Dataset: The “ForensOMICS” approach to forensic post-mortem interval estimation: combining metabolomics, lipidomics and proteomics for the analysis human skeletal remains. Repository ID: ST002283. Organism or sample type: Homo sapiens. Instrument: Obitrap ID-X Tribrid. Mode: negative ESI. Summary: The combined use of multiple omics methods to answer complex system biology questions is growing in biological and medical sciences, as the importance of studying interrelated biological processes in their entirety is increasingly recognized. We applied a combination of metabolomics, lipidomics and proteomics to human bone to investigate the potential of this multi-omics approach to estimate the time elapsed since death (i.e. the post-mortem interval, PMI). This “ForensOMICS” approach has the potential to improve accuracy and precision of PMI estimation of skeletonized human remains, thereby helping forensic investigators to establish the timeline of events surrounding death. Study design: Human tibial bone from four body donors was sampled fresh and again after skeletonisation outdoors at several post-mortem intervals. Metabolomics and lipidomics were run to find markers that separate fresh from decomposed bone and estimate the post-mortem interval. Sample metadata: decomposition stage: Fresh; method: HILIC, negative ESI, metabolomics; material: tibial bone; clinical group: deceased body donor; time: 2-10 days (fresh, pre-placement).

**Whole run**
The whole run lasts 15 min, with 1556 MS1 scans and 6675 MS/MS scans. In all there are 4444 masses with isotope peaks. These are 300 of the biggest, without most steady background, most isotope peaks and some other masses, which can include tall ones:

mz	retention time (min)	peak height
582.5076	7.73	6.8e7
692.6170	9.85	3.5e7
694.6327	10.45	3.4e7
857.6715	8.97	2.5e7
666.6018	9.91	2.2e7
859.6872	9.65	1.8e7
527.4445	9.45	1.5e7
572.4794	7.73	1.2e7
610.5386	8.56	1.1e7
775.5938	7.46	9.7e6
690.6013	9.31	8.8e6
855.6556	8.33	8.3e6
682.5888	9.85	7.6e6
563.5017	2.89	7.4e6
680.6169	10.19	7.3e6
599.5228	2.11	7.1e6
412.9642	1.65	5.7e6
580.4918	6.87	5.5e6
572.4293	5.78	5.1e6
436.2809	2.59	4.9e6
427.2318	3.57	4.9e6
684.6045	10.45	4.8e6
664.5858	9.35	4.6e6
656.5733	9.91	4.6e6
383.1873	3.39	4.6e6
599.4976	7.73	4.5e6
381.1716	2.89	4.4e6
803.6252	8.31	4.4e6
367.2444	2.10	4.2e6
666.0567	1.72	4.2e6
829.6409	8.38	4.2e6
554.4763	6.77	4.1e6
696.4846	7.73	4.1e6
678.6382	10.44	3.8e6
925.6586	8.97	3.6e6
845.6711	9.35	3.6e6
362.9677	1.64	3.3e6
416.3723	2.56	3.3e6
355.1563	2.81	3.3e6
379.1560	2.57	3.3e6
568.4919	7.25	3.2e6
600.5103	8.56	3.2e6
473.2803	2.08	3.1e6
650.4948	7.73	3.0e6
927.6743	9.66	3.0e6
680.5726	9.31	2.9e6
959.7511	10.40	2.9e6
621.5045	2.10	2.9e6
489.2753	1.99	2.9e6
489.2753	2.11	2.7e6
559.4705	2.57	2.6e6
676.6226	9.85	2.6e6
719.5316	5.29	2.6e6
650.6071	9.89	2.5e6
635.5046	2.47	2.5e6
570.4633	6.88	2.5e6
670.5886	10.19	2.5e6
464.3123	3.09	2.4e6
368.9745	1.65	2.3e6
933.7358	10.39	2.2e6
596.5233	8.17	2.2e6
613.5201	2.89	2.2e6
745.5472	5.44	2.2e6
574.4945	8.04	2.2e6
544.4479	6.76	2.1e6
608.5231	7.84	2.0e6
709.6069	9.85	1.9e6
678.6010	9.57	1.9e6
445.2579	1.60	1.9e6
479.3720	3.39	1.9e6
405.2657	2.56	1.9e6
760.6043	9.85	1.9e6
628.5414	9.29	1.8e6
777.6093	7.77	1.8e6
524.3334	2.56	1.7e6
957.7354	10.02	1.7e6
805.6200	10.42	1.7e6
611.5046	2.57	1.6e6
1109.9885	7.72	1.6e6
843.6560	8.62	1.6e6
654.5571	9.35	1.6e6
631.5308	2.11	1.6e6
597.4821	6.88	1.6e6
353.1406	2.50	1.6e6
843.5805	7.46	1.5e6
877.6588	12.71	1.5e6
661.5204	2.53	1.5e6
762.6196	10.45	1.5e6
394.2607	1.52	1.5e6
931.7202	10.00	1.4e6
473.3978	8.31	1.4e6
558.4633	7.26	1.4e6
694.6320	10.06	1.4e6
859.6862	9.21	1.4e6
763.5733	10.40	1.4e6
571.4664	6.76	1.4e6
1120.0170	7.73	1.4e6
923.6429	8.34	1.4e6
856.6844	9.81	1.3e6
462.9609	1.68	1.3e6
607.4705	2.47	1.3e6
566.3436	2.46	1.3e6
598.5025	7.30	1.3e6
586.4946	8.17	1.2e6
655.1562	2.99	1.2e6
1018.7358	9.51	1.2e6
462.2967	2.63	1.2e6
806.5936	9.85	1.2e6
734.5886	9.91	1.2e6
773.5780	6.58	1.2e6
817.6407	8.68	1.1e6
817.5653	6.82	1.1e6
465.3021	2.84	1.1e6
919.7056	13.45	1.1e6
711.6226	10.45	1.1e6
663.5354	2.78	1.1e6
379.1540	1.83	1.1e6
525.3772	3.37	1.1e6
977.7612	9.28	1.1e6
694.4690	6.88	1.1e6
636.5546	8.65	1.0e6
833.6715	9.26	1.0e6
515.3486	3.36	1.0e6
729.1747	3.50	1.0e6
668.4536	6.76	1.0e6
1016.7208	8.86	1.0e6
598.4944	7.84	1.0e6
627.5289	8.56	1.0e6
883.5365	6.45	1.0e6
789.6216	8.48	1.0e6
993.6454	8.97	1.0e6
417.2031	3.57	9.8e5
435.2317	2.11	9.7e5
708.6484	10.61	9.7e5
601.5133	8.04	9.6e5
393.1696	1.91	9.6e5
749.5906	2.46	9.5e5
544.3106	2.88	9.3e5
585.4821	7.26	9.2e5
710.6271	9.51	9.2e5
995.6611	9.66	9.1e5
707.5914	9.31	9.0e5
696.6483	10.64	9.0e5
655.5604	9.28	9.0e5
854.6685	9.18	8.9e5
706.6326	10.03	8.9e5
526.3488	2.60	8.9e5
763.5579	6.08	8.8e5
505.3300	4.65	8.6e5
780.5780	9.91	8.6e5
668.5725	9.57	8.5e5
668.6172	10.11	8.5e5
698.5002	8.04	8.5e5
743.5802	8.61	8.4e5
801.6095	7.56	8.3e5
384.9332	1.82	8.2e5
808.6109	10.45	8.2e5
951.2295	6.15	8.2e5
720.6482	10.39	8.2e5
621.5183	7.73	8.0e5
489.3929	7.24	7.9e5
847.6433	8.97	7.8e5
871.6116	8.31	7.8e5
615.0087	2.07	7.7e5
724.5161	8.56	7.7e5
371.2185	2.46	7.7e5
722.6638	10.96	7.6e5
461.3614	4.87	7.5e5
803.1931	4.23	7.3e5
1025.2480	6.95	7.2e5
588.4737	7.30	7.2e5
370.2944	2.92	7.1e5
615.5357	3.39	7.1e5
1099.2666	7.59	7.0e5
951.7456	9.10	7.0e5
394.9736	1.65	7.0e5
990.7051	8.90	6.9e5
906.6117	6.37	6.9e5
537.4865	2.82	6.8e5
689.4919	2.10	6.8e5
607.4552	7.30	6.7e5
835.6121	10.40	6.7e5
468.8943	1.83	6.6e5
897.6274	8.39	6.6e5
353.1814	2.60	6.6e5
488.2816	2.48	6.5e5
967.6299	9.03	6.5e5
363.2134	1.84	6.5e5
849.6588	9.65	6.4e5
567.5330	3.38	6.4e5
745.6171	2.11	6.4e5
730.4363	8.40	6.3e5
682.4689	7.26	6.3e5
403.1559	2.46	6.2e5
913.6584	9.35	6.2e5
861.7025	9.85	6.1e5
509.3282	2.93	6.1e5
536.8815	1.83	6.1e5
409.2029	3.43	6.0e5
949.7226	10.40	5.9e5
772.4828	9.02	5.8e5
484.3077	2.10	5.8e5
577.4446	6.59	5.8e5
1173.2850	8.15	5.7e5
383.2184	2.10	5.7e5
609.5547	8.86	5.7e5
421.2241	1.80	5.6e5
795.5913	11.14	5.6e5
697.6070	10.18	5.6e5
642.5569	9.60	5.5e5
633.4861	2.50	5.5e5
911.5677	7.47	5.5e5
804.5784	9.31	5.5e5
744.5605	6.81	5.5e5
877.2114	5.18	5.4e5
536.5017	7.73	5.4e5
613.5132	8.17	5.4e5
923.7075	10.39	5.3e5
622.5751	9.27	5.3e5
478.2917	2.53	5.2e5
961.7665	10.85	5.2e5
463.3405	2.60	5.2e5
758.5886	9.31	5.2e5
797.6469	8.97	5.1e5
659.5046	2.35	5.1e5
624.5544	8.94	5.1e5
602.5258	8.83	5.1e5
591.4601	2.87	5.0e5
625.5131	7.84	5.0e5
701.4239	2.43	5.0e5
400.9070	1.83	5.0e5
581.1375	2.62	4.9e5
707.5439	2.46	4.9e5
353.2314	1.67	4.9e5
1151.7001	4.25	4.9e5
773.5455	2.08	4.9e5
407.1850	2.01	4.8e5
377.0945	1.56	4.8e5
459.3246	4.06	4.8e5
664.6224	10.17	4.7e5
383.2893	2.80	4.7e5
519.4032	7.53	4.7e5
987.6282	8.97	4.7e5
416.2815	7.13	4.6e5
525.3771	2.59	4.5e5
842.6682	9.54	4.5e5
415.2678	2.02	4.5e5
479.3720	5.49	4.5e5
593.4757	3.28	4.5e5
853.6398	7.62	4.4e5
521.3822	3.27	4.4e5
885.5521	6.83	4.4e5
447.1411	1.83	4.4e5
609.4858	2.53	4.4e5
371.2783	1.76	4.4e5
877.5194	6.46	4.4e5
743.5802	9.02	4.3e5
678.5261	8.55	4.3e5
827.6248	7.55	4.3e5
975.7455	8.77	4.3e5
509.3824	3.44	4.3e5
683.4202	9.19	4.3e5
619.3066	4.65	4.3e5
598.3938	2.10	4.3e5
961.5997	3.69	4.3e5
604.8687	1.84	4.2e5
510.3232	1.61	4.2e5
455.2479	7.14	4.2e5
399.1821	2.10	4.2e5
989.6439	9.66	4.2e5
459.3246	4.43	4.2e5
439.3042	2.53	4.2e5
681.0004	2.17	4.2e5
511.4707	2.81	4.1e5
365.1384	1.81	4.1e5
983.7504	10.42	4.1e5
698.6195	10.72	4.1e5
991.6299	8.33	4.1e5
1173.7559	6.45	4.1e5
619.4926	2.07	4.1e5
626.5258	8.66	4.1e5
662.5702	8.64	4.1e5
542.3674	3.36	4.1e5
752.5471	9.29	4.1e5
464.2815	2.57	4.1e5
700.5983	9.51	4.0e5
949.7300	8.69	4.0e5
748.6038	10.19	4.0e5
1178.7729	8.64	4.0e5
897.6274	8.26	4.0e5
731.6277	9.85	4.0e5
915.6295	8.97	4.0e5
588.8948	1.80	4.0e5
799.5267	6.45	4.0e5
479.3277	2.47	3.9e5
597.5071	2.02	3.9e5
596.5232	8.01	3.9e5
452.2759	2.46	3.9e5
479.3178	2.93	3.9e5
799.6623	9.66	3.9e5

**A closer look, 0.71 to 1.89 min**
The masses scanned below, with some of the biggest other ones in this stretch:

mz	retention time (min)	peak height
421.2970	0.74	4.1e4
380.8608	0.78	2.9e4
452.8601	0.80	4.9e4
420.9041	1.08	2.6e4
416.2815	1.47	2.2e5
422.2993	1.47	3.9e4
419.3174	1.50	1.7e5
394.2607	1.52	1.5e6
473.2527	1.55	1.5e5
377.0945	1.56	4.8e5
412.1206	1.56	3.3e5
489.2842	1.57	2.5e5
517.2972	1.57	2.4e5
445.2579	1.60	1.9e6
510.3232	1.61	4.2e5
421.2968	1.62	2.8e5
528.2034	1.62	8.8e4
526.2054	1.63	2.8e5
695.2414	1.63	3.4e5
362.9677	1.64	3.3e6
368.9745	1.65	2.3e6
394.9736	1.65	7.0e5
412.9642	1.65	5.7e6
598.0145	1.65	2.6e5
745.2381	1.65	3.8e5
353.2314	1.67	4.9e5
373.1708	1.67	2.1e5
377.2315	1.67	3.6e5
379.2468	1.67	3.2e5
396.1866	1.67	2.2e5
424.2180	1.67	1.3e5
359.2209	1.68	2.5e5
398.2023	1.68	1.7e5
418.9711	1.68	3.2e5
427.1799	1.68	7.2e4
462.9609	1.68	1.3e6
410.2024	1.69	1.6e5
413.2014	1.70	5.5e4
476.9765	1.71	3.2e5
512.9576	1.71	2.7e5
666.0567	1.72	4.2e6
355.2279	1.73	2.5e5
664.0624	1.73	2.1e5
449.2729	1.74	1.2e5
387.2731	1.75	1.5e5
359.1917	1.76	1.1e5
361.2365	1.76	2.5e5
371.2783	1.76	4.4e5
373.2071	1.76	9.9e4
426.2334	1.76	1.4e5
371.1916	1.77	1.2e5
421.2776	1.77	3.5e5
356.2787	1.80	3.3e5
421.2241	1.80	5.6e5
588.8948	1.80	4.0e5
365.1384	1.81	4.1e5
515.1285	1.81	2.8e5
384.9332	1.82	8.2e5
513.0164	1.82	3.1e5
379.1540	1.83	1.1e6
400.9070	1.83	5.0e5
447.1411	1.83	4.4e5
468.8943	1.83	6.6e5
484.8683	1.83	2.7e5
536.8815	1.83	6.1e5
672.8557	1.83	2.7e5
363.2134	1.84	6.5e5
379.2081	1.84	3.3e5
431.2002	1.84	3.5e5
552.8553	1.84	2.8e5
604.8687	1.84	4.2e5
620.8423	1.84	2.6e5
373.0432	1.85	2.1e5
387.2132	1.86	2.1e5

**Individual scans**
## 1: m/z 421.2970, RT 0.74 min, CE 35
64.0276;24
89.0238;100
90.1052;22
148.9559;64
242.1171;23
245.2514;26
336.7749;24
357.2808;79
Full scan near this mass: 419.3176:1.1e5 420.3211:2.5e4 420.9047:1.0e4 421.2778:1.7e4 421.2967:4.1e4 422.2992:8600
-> Precursor loses CH2O2 + H2O to 357.2808.

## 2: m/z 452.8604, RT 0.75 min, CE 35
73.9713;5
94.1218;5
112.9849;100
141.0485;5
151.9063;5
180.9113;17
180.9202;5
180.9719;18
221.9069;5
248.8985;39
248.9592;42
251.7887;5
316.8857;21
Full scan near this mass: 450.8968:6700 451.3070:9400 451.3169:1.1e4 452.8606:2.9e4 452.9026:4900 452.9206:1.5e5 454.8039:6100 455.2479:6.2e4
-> Likely inorganic or metal-containing ion. The spectrum may be mixed.

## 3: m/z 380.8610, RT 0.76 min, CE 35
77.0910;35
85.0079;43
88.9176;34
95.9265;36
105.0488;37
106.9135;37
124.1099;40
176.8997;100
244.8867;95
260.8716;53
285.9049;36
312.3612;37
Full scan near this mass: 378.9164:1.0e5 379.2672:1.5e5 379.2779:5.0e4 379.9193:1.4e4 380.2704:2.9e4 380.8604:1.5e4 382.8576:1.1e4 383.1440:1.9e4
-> Likely inorganic or metal-containing ion. The spectrum may be mixed.

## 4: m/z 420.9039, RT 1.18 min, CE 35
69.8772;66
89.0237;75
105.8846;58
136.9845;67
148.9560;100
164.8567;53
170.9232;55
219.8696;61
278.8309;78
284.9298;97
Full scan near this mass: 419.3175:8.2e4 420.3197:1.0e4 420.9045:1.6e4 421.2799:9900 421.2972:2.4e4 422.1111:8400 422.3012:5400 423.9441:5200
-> Likely inorganic or metal-containing ion. The spectrum may be mixed.

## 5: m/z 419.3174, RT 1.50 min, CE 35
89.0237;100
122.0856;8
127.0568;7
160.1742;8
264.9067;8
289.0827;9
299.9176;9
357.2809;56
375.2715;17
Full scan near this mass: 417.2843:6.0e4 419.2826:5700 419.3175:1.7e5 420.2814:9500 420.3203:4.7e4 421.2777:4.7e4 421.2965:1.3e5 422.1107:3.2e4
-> Tentative formulas, best first: C23H47O4S-, score 0.11.

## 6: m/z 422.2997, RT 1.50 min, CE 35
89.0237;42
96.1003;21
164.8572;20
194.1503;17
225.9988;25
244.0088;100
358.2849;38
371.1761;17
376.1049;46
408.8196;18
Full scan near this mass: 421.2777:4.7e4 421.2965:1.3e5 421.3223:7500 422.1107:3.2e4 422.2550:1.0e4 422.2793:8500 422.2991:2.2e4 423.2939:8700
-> Precursor loses CH2O2 + H2O to 358.2849. The spectrum may be mixed.

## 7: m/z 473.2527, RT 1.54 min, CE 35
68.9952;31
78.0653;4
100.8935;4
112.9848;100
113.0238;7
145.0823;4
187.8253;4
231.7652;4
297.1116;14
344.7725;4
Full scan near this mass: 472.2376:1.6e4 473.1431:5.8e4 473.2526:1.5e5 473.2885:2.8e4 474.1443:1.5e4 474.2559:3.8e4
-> Tentative formulas, best first: C29H36F3S-, score 0.22.

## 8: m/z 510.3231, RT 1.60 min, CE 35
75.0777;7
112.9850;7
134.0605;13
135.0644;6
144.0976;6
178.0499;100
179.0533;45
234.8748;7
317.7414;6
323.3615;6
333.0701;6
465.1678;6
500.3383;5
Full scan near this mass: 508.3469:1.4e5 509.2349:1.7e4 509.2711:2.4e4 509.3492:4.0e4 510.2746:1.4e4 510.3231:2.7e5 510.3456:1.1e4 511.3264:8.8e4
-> Tentative formulas, best first: C28H48NO5S-, score 0.19.

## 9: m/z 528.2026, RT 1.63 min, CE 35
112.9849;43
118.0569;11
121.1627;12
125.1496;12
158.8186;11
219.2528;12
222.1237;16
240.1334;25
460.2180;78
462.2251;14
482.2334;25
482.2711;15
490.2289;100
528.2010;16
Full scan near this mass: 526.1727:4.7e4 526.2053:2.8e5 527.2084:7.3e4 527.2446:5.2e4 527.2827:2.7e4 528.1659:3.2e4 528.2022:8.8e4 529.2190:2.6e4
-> Best ion formula, uncertain: C23H33ClN5O7-. The selected precursor is its M+2 isotope peak.

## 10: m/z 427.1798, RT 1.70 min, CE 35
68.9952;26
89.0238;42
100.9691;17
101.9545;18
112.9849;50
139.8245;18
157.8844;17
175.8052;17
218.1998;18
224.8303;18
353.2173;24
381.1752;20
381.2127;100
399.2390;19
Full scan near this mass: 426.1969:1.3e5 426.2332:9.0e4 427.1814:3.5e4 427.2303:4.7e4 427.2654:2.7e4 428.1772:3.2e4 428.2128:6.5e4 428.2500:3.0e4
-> Not annotated. The spectrum may be mixed.

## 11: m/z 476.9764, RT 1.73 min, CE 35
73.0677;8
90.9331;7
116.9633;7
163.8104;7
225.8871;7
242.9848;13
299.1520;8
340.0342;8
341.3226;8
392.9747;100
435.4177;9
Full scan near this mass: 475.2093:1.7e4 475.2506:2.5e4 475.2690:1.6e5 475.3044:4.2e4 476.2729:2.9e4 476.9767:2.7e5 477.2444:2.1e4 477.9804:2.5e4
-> Likely inorganic or metal-containing ion.

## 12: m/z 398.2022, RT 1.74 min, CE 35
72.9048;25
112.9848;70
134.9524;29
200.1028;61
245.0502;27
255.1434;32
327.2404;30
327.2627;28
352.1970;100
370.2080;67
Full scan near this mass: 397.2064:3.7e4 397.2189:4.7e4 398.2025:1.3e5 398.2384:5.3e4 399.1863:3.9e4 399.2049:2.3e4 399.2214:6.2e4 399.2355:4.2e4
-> Precursor loses CO to 370.2080, CH2O2 to 352.1970.

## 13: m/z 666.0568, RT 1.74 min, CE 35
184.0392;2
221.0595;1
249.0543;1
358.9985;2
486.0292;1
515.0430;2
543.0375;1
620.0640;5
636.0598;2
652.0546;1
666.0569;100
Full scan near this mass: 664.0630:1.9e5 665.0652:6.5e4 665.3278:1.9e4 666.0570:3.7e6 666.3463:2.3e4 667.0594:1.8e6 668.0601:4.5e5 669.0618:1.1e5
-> Unassigned.

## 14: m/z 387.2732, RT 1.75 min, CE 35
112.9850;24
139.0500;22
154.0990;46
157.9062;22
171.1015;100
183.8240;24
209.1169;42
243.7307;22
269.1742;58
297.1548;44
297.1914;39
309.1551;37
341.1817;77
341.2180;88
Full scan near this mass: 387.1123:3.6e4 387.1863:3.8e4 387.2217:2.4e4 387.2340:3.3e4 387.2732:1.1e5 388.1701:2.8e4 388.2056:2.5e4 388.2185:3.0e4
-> Best ion formula, uncertain: C21H39O6-. A better scan would help confirm this. Much of the strong signal is not assigned to this ion. The spectrum may be mixed.

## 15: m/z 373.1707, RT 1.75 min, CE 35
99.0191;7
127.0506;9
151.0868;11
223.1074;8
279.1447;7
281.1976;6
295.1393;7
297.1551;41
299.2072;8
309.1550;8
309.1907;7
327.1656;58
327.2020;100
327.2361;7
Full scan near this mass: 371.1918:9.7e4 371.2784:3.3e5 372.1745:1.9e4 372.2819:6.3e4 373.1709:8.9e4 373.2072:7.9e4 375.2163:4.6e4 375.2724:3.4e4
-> Precursor loses CH2O2 to 327.1656. Best ion formula, uncertain: C15H25N4O7-.

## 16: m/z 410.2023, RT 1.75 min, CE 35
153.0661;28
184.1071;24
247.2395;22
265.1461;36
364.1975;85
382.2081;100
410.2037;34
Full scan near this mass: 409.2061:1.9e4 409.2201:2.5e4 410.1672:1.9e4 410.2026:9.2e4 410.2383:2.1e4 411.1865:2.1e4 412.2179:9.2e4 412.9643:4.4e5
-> Precursor loses CO to 382.2081, CH2O2 to 364.1975.

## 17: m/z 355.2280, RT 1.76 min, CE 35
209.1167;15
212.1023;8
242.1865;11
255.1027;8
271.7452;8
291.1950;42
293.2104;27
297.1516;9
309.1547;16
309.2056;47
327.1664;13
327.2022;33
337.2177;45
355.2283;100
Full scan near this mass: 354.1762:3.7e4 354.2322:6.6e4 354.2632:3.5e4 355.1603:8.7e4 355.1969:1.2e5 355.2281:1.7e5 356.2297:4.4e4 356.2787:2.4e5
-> Precursor loses H2O to 337.2177. The spectrum may be mixed.

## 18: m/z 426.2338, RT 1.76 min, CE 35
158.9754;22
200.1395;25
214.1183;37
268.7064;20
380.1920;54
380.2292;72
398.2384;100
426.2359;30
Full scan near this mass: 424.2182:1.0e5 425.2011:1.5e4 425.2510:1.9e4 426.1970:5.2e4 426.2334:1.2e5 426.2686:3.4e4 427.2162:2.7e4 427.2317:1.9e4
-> Precursor loses CO to 398.2384, CH2O2 to 380.2292, C2H6O to 380.1920. Tentative formulas, best first: C18H36NO10-, score 0.72.

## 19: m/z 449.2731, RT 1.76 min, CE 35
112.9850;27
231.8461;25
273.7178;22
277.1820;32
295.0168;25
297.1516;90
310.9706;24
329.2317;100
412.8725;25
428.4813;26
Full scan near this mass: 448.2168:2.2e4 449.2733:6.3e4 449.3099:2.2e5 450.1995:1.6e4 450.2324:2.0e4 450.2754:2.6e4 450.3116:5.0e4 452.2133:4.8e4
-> Composition C22H41O9-; not identified further. A better scan would help confirm this. The spectrum may be mixed.

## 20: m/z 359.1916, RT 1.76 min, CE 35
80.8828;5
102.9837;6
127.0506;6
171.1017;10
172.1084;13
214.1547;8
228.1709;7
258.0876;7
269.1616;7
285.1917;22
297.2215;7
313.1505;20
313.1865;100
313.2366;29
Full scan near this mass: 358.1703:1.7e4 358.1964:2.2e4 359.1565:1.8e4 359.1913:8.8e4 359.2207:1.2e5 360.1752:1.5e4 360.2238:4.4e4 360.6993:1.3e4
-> Precursor loses CH2O2 to 313.1865. The spectrum may be mixed.

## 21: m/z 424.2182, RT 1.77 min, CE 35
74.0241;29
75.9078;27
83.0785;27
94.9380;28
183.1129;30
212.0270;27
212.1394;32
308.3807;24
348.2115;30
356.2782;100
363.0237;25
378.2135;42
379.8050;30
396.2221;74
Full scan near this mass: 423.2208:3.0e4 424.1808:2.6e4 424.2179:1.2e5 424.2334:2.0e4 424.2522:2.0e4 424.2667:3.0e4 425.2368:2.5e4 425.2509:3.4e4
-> Precursor loses CO to 396.2221, CH2O2 to 378.2135.

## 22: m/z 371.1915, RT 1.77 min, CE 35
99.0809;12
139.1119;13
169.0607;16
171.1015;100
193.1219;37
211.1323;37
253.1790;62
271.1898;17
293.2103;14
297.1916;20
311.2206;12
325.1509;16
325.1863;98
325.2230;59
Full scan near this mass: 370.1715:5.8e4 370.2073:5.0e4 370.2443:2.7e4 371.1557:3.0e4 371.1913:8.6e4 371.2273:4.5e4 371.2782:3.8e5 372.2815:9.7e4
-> Precursor loses CH2O2 to 325.1863. Best ion formula, uncertain: C16H27N4O6-. The spectrum may be mixed.

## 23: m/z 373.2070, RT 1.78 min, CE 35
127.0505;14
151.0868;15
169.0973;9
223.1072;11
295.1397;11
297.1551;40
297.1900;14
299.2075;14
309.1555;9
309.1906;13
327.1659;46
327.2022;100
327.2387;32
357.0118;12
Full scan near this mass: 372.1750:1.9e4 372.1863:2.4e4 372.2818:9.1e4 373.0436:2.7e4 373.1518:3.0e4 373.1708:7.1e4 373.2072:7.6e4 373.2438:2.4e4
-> Precursor loses CH2O2 to 327.2022, C2H6O to 327.1659. Fragment formulas: 327.2022 C15H27N4O4-, 327.1659 C14H23N4O5-, 297.1551 C13H21N4O4-. Best ion formula, uncertain: C16H29N4O6-. The spectrum may be mixed.

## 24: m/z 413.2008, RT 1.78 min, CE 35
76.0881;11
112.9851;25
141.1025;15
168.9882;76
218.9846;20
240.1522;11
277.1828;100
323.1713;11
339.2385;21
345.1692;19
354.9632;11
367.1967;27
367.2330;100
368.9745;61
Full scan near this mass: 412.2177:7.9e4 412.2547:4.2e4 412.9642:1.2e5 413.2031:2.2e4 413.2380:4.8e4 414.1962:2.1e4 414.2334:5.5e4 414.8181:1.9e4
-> No annotation. The spectrum may be mixed.

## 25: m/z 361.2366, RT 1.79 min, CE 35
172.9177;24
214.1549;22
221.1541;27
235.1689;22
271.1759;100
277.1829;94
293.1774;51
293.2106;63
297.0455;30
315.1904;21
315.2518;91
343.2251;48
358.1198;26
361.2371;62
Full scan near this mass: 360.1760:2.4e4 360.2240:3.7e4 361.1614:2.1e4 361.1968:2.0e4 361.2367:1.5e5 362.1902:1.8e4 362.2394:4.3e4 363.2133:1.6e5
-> Precursor loses H2O to 343.2251. Composition C22H33O4-; not identified further. A better scan would help confirm this.

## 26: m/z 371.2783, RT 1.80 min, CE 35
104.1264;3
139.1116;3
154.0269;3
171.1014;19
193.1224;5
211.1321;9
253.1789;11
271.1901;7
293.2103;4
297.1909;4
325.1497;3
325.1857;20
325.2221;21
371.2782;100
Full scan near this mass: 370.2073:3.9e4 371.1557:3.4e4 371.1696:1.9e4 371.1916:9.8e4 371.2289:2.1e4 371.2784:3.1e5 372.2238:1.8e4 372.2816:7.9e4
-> Fragment formulas: 253.1789 C15H25O3-, 171.1014 C9H15O3-. Ion C21H39O5-, likely [M-H]- of C21H40O5; structure open.

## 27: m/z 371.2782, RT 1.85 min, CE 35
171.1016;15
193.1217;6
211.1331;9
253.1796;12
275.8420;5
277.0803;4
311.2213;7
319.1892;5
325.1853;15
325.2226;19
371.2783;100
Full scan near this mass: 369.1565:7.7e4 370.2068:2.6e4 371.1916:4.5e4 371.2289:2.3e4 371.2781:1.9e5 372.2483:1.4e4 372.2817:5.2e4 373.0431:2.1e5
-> Best ion formula, uncertain: C21H39O5-. A better scan would help confirm this.

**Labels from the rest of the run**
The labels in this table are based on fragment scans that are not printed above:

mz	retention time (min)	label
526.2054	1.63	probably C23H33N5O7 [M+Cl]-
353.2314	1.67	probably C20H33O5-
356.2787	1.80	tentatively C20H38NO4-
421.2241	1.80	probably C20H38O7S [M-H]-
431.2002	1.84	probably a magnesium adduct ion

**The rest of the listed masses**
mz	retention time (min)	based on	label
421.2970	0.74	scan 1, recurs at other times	unassigned (perhaps background, or a peak's tail)
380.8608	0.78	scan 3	probably an inorganic or metal-containing ion
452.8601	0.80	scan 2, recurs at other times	probably an inorganic or metal-containing ion (perhaps background, or a peak's tail)
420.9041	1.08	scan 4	probably an inorganic or metal-containing ion
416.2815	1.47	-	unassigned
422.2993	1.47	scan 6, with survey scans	probably an isotope peak of 421.2967
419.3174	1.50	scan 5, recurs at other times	unassigned (perhaps background, or a peak's tail)
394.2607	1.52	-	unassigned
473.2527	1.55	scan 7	unassigned
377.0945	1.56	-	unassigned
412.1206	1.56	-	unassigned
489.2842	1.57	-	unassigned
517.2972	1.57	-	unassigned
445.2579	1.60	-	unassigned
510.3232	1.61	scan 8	unassigned
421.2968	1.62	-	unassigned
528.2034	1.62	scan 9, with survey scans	probably an isotope peak of 526.2054
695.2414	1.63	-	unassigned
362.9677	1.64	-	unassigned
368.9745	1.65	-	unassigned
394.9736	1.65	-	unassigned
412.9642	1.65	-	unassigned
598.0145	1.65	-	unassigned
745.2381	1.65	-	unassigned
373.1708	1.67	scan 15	tentatively C15H25N4O7-
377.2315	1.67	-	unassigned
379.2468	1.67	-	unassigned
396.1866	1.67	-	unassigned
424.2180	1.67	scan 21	unassigned
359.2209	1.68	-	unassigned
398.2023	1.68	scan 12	unassigned
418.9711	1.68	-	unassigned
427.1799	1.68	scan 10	unassigned
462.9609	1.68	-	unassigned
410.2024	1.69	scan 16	unassigned
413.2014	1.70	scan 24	unassigned
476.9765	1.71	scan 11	probably an inorganic or metal-containing ion
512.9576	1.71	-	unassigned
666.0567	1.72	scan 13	unassigned
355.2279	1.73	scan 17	unassigned
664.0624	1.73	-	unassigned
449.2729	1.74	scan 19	probably C22H41O9- (the spectrum may be mixed)
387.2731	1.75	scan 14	tentatively C21H39O6- (the spectrum may be mixed)
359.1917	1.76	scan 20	unassigned
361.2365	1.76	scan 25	probably C22H33O4-
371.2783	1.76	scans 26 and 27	probably C21H40O5 [M-H]-
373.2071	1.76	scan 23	tentatively C16H29N4O6- (the spectrum may be mixed)
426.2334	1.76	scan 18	unassigned
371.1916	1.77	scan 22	tentatively C16H27N4O6- (the spectrum may be mixed)
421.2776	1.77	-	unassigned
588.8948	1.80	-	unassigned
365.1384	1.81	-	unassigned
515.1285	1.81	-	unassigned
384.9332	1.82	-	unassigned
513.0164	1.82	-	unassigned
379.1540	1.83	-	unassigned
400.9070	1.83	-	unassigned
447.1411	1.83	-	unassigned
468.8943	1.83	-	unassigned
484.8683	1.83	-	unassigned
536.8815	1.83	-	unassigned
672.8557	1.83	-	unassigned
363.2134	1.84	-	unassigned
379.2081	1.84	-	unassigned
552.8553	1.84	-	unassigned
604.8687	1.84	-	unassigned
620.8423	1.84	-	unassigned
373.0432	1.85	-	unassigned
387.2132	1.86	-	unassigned